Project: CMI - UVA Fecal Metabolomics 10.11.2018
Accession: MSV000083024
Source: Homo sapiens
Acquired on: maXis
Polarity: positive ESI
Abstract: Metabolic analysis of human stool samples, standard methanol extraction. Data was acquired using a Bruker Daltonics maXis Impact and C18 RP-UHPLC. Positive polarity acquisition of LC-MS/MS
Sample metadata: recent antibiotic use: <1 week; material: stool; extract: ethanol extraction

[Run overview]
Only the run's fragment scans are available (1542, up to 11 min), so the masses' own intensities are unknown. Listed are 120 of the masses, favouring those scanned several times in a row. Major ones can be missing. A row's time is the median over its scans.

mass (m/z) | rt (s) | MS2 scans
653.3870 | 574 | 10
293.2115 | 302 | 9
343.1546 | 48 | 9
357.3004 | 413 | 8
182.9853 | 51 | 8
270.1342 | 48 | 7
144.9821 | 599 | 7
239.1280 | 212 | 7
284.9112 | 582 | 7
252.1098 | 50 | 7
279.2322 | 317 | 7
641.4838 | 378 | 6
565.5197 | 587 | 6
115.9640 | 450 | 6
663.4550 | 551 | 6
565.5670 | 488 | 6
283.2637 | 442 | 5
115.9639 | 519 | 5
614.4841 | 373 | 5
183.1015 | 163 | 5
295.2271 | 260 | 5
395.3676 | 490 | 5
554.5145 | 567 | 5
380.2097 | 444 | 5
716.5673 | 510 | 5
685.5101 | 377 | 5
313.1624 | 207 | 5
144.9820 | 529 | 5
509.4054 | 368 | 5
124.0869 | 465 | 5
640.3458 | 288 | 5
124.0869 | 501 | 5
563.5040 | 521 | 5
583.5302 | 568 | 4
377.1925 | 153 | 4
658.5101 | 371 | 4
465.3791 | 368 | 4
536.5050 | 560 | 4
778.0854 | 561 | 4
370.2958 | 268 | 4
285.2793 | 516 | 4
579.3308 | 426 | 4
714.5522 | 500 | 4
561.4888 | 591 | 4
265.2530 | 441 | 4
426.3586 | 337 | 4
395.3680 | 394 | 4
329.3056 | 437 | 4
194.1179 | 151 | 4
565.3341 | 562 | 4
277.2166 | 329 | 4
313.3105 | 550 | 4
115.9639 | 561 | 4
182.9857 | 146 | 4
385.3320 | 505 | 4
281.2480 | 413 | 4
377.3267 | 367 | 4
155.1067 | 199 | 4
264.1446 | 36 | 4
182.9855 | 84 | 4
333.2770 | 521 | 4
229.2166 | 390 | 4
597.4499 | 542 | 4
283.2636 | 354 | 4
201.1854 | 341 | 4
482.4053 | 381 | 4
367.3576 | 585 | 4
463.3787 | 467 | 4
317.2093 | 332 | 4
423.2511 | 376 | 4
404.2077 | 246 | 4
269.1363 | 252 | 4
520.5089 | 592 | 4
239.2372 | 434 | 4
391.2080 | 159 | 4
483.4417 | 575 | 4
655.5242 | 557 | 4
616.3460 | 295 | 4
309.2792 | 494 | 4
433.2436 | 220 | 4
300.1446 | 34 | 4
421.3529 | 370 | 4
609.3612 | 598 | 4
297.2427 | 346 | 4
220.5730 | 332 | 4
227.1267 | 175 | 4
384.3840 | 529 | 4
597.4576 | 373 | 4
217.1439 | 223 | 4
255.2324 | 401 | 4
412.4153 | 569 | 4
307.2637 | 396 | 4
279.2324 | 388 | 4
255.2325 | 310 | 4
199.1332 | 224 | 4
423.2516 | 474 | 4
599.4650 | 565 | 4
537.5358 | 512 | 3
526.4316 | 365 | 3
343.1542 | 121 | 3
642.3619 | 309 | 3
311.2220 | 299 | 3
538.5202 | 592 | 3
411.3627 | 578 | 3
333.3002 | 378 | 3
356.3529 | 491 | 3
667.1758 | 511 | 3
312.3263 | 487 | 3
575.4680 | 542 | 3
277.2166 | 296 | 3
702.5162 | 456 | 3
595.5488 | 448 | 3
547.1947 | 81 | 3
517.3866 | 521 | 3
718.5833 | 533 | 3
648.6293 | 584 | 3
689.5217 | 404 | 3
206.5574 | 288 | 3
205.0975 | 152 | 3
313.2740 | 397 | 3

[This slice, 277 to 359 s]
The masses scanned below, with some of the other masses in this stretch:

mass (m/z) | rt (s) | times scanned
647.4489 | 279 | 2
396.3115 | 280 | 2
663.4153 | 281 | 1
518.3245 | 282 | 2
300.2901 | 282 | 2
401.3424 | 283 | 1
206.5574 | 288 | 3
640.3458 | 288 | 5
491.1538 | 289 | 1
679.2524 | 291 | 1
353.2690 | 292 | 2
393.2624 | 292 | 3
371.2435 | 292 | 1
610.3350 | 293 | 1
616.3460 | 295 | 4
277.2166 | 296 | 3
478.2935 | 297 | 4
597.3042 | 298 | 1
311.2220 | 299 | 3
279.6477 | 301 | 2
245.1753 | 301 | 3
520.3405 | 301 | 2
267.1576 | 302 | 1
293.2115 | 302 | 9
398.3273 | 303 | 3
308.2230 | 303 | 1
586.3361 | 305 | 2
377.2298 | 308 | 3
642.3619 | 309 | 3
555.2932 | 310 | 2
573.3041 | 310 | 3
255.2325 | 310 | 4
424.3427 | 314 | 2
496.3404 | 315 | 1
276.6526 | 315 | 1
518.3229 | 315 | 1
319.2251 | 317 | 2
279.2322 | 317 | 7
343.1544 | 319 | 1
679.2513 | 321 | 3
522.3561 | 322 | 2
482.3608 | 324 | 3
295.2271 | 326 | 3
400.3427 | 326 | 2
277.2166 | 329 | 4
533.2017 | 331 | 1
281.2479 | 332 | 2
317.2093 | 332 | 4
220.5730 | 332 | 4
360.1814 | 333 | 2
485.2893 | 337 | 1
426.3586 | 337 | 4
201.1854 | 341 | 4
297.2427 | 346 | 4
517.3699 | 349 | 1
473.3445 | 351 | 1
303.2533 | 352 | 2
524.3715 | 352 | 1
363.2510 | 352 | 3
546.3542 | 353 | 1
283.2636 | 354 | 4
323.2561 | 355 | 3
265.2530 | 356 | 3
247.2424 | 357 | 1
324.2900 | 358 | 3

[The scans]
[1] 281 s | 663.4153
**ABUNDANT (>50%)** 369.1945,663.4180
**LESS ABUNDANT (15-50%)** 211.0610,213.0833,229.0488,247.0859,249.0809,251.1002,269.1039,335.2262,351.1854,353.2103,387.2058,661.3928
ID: Unknown.

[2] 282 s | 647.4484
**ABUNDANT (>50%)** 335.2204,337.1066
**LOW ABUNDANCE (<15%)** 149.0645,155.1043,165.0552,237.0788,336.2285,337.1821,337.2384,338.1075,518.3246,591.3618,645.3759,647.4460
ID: Composition C36H64NaO8+; not identified further.

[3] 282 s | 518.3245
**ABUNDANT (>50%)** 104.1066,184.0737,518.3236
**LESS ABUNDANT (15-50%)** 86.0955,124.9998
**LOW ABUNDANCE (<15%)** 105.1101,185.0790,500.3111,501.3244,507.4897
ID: Fragments are those of a lysophosphatidylcholine. Mass fits LPC 18:3, C26H48NO7P, as [M+H]+.
Annotated peaks:
- 86.0955 C5H12N+
- 104.1066 C5H14NO+
- 124.9998 C2H6O4P+
- 184.0737 C5H15NO4P+
- 518.3236 precursor

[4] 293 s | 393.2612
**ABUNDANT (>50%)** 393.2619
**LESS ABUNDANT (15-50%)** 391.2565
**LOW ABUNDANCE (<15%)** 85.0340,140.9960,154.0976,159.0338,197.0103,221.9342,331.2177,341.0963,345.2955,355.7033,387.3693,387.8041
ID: Small ions: 154.0976 C7H12N3O+.

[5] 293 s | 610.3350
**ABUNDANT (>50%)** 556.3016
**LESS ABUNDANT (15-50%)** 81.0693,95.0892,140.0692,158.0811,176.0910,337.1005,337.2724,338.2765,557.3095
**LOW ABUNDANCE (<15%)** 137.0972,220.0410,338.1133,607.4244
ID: Losses from the precursor: 3 H2O to 556.3016. Small ions: 158.0811 C7H12NO3+.

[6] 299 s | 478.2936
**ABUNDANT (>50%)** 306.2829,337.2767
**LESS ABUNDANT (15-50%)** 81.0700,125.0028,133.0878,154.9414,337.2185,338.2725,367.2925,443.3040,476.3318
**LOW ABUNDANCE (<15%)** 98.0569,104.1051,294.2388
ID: Best ion formula, uncertain: C23H45NO7P+.

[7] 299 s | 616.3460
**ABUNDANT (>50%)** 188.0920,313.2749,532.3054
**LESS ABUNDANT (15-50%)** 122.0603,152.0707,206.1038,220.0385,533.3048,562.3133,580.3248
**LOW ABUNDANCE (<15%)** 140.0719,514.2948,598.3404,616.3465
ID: Ion C27H55NO12P+, likely [M+H]+ of C27H54NO12P; structure open.

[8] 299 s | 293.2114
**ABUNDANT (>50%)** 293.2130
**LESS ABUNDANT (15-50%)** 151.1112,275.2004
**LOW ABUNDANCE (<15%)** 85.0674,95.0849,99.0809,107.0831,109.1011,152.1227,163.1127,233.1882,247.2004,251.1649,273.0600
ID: Losses from the precursor: H2O to 275.2004. Small ions: 109.1011 C8H13+.

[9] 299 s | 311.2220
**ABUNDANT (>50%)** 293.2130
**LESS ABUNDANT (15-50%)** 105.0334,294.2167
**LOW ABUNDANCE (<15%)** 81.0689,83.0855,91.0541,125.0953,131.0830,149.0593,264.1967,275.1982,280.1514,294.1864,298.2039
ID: Ion C18H31O4+, likely [M+H]+ of C18H30O4; structure open.

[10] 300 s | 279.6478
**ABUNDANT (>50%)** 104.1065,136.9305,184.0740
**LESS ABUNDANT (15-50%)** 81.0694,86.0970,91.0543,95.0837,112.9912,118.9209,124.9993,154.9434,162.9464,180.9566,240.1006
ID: Not annotated.

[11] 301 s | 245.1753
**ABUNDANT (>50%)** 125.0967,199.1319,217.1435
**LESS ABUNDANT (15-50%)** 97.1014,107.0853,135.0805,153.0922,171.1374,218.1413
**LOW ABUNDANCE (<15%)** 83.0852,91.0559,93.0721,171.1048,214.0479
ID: [M+H]+ of C13H24O4, probably Diethyl azelate, CCOC(=O)CCCCCCCC(=O)OCC. (p = 0.78). Likely class: Fatty Acyls.
Annotated peaks:
- 83.0852 C6H11+
- 97.1014 C7H13+
- 107.0853 C8H11+
- 125.0967 C8H13O+
- 171.1374 C10H19O2+ from *CCCCCCCC(=O)OCC
- 199.1319 C11H19O3+ (loss of C2H6O)
- 217.1435 C11H21O4+ (loss of C2H4)
Structure candidates for C13H24O4 [M+H]+, most likely first:
- 78% Diethyl azelate, CCOC(=O)CCCCCCCC(=O)OCC
- 22% not listed

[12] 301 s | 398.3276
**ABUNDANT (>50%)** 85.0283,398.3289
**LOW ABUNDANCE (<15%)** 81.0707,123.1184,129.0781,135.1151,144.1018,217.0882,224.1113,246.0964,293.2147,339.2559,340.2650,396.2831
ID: Small ions: 144.1018 C7H14NO2+, 85.0283 C4H5O2+. Tentative formulas, best first: C23H44NO4+ 0.41. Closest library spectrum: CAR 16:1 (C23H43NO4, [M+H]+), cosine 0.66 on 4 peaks; too weak to name it.

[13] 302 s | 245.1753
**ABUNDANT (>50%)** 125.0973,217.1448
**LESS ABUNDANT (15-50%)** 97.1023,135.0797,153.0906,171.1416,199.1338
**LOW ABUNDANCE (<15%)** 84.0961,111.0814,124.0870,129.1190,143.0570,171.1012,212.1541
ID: Composition C13H25O4+; not identified further. This scan alone may not settle the call.

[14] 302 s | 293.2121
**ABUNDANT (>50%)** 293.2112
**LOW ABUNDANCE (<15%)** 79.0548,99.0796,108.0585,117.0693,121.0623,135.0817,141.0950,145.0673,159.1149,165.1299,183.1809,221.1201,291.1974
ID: Comes out with scan 9, and the two masses fit one molecule, C18H30O4, as [M+H]+ there and [M+H-H2O]+ here. The ion is then C18H29O3+.

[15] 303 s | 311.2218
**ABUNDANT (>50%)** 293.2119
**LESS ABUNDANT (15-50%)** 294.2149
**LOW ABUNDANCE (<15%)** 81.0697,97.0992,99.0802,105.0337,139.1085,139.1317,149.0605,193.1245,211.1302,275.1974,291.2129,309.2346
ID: Ion C18H31O4+, likely [M+H]+ of C18H30O4; structure open. (p = 0.94).
Annotated peaks:
- 81.0697 C6H9+
- 99.0802 C6H11O+
- 105.0337 C7H5O+
- 149.0605 C9H9O2+
- 293.2119 C18H29O3+ (loss of H2O)

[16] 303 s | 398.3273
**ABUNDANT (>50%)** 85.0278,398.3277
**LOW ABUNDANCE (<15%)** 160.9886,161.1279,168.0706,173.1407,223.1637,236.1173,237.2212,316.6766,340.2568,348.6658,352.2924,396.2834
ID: Best ion formula, uncertain: C23H44NO4+. (p = 0.57). Likely class: Fatty Acyls.
Annotated peaks:
- 85.0278 C4H5O2+
- 237.2212 C16H29O+
- 398.3277 precursor

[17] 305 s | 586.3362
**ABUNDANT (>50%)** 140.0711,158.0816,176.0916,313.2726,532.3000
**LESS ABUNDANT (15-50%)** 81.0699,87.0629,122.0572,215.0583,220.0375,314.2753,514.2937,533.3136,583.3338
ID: Ion C26H53NO11P+, likely [M+H]+ of C26H52NO11P; structure open. This scan alone may not settle the call. (p = 0.74).
Annotated peaks:
- 81.0699 C6H9+
- 140.0711 C7H10NO2+
- 158.0816 C7H12NO3+
- 176.0916 C7H14NO4+
- 215.0583 C12H9NO3+•
- 220.0375 C7H11NO5P+
- 514.2937 C26H45NO7P+

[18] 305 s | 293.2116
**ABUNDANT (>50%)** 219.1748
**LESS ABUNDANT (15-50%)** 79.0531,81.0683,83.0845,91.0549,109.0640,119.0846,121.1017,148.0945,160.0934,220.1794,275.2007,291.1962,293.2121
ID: Appears at about the same time as scan 9, and together they fit one molecule, C18H30O4, as [M+H]+ there and [M+H-H2O]+ here. So this ion is probably C18H29O3+.

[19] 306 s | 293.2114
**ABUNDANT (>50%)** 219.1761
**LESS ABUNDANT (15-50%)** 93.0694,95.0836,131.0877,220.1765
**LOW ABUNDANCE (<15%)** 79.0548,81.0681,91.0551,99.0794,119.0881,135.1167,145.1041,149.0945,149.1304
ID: Elutes with scan 9, and the two masses fit one molecule, C18H30O4, as [M+H]+ there and [M+H-H2O]+ here. The ion is then C18H29O3+.

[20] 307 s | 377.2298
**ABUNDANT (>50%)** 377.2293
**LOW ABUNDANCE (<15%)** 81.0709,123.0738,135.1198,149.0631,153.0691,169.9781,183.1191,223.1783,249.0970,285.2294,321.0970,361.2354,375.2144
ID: Best ion formula, uncertain: C20H34NaO5+. This spectrum alone may not be enough to confirm it.

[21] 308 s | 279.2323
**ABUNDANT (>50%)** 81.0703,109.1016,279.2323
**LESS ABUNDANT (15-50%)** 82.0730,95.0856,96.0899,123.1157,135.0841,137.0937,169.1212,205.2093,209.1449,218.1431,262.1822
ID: A weak lead: FA 18:3, C18H30O2, [M+H]+. Much of the strong signal is not assigned to this ion.

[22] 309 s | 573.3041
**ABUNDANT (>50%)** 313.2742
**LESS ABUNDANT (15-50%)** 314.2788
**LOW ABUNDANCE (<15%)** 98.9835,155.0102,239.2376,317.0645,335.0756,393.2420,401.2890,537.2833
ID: Probably LPI 16:0, C25H49O12P, as [M+H]+. (p = 0.89).
Annotated peaks:
- 98.9835 H4O4P+
- 155.0102 C3H8O5P+
- 313.2742 C19H37O3+

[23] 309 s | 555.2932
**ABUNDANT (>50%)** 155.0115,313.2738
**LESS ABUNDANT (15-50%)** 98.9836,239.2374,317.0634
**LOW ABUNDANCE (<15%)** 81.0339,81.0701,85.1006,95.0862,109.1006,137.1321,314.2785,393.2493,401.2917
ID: Comes out with scan 22, and the two masses fit one molecule, C25H49O12P, as [M+H]+ there and [M+H-H2O]+ here. So this ion is probably C25H48O11P+.
Annotated peaks:
- 81.0339 C5H5O+
- 81.0701 C6H9+
- 85.1006 C6H13+
- 95.0862 C7H11+
- 98.9836 H4O4P+
- 109.1006 C8H13+
- 137.1321 C10H17+
- 239.2374 C16H31O+
- 313.2738 C19H37O3+
- 317.0634 C9H18O10P+
- 393.2493 C19H37O8+

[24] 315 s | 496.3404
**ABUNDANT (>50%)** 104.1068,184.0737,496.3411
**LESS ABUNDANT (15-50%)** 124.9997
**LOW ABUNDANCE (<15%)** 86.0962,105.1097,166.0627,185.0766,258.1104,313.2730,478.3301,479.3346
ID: Fragments are those of a lysophosphatidylcholine. Mass fits LPC 16:0, C24H50NO7P, as [M+H]+.
Annotated peaks:
- 86.0962 C5H12N+
- 104.1068 C5H14NO+
- 124.9997 C2H6O4P+
- 184.0737 C5H15NO4P+
- 478.3301 C24H49NO6P+ (loss of H2O)
- 496.3411 precursor

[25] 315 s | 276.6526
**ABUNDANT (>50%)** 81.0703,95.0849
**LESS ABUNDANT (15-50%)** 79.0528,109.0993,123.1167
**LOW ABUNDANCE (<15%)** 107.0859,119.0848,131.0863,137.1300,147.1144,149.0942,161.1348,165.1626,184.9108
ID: No confident match or formula.

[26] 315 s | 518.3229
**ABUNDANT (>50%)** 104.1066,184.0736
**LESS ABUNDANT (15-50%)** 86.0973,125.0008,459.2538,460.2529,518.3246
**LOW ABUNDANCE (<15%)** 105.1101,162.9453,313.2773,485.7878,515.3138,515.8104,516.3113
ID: Comes out with scan 24, and together they fit one molecule, C24H50NO7P, as [M+H]+ there and [M+Na]+ here. That would make the ion C24H50NNaO7P+.
Annotated peaks:
- 86.0973 C5H12N+
- 104.1066 C5H14NO+
- 518.3246 precursor

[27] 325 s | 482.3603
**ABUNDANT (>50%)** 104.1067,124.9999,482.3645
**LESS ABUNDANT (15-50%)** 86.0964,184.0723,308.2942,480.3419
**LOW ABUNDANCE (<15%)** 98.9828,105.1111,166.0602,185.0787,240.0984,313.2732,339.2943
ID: Small ions: 104.1067 C5H14NO+, 86.0964 C5H12N+. Commonly read as 104.1067 (choline), though other structures fit. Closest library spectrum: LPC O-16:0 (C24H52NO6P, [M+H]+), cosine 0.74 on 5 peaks; too weak to name it.

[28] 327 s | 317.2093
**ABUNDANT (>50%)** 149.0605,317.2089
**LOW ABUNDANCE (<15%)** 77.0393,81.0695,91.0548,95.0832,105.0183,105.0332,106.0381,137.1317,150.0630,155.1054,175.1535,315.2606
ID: Composition C18H30NaO3+; not identified further. This ion alone may not settle the call. (p = 0.98).
Annotated peaks:
- 81.0695 C6H9+
- 91.0548 C7H7+
- 105.0332 C7H5O+
- 137.1317 C10H17+
- 149.0605 C9H9O2+
- 317.2089 precursor

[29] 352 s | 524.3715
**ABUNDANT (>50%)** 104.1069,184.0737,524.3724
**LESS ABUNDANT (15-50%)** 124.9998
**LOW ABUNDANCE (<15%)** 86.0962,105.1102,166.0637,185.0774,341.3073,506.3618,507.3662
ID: LPC 18:0, C26H54NO7P, [M+H]+; lysophosphatidylcholine by its class-specific fragments.
Annotated peaks:
- 86.0962 C5H12N+
- 104.1069 C5H14NO+
- 124.9998 C2H6O4P+
- 184.0737 C5H15NO4P+
- 506.3618 C26H53NO6P+ (loss of H2O)
- 524.3724 precursor

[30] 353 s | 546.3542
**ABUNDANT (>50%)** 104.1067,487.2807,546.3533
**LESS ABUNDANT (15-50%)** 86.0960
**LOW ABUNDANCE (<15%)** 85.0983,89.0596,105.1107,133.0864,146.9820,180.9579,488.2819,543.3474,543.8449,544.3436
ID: Elutes with scan 29, and together they fit one molecule, C26H54NO7P, as [M+H]+ there and [M+Na]+ here. A weak lead: LPC 18:0, C26H54NO7P, [M+Na]+. (p = 0.59).
Annotated peaks:
- 86.0960 C5H12N+
- 104.1067 C5H14NO+
- 146.9820 C2H5NaO4P+
- 487.2807 C23H45NaO7P+ (loss of C3H9N)
- 546.3533 precursor

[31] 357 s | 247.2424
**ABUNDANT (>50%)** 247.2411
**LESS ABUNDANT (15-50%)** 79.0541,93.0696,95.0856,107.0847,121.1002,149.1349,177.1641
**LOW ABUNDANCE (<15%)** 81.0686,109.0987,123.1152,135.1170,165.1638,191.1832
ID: Composition C18H31+; not identified further. This ion alone may not settle the call. (p = 0.98).
Annotated peaks:
- 79.0541 C6H7+
- 93.0696 C7H9+
- 95.0856 C7H11+
- 107.0847 C8H11+
- 121.1002 C9H13+
- 135.1170 C10H15+
- 165.1638 C12H21+ (loss of C6H10)
- 177.1641 C13H21+ (loss of C5H10)
- 247.2411 precursor

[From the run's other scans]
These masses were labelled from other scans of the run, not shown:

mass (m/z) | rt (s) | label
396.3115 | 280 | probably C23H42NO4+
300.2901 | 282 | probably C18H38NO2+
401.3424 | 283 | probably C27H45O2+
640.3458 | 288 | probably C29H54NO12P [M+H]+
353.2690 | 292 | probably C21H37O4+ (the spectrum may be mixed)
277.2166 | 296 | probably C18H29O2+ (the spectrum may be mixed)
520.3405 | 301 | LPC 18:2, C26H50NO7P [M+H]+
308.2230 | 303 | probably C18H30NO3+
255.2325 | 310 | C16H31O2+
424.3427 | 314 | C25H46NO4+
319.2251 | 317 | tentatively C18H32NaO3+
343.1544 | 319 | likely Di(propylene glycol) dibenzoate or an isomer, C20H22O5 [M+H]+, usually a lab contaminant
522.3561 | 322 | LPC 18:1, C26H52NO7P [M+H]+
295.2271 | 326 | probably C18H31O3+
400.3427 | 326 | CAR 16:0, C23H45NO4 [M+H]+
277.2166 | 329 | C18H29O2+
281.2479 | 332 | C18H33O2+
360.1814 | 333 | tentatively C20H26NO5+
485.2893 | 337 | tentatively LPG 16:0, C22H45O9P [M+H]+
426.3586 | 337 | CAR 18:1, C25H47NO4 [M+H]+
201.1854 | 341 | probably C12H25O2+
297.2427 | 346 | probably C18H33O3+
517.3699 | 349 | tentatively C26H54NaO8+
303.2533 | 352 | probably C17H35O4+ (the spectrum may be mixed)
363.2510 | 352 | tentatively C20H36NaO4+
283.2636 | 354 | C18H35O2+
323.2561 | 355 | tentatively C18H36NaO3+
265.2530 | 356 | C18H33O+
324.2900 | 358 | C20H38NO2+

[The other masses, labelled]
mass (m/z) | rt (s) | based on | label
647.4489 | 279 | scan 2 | probably C36H64NaO8+
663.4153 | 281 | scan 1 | unknown
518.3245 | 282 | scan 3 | LPC 18:3, C26H48NO7P [M+H]+
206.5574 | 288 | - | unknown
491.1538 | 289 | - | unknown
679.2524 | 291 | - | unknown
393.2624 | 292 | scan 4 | unknown
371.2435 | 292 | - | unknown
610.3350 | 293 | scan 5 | unknown
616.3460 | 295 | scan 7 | probably C27H54NO12P [M+H]+
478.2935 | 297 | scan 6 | tentatively C23H45NO7P+
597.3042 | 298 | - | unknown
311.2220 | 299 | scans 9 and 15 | probably C18H30O4 [M+H]+
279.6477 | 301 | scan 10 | unknown
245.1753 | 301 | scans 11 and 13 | likely Diethyl azelate, C13H24O4 [M+H]+, usually a lab contaminant
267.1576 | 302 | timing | probably [M+Na]+ of the molecule that gives 245.1753 (likely Diethyl azelate), usually a lab contaminant
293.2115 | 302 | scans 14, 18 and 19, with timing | probably [M+H-H2O]+ of the molecule that gives 311.2220 (C18H30O4)
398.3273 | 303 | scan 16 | tentatively C23H44NO4+
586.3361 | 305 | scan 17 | probably C26H52NO11P [M+H]+
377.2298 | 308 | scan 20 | tentatively C20H34NaO5+
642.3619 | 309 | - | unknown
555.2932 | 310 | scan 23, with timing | probably [M+H-H2O]+ of the molecule that gives 573.3041 (likely LPI 16:0)
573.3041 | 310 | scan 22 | likely LPI 16:0, C25H49O12P [M+H]+
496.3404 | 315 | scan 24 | LPC 16:0, C24H50NO7P [M+H]+
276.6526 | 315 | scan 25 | unknown
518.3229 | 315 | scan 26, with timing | probably [M+Na]+ of the molecule that gives 496.3404 (LPC 16:0)
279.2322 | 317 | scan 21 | tentatively FA 18:3, C18H30O2 [M+H]+ (the spectrum may be mixed)
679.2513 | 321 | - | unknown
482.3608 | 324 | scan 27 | unknown
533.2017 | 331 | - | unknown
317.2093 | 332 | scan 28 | probably C18H30NaO3+
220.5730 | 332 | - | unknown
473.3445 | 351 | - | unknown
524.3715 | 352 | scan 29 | LPC 18:0, C26H54NO7P [M+H]+
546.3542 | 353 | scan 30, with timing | probably [M+Na]+ of the molecule that gives 524.3715 (LPC 18:0)
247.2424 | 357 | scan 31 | probably C18H31+

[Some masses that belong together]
- At 299 s, 2 masses probably come from one molecule, C18H30O4: 311.2220 [M+H]+ and 293.2115 [M+H-H2O]+.
- At 301 s, 2 masses probably come from one molecule, likely Diethyl azelate (C13H24O4), usually a lab contaminant: 245.1753 [M+H]+ and 267.1576 [M+Na]+.
- At 310 s, 2 masses probably come from one molecule, likely LPI 16:0 (C25H49O12P): 573.3041 [M+H]+ and 555.2932 [M+H-H2O]+.
- At 315 s, 2 masses probably come from one molecule, LPC 16:0 (C24H50NO7P): 496.3404 [M+H]+ and 518.3229 [M+Na]+.
- At 352 s, 2 masses probably come from one molecule, LPC 18:0 (C26H54NO7P): 524.3715 [M+H]+ and 546.3542 [M+Na]+.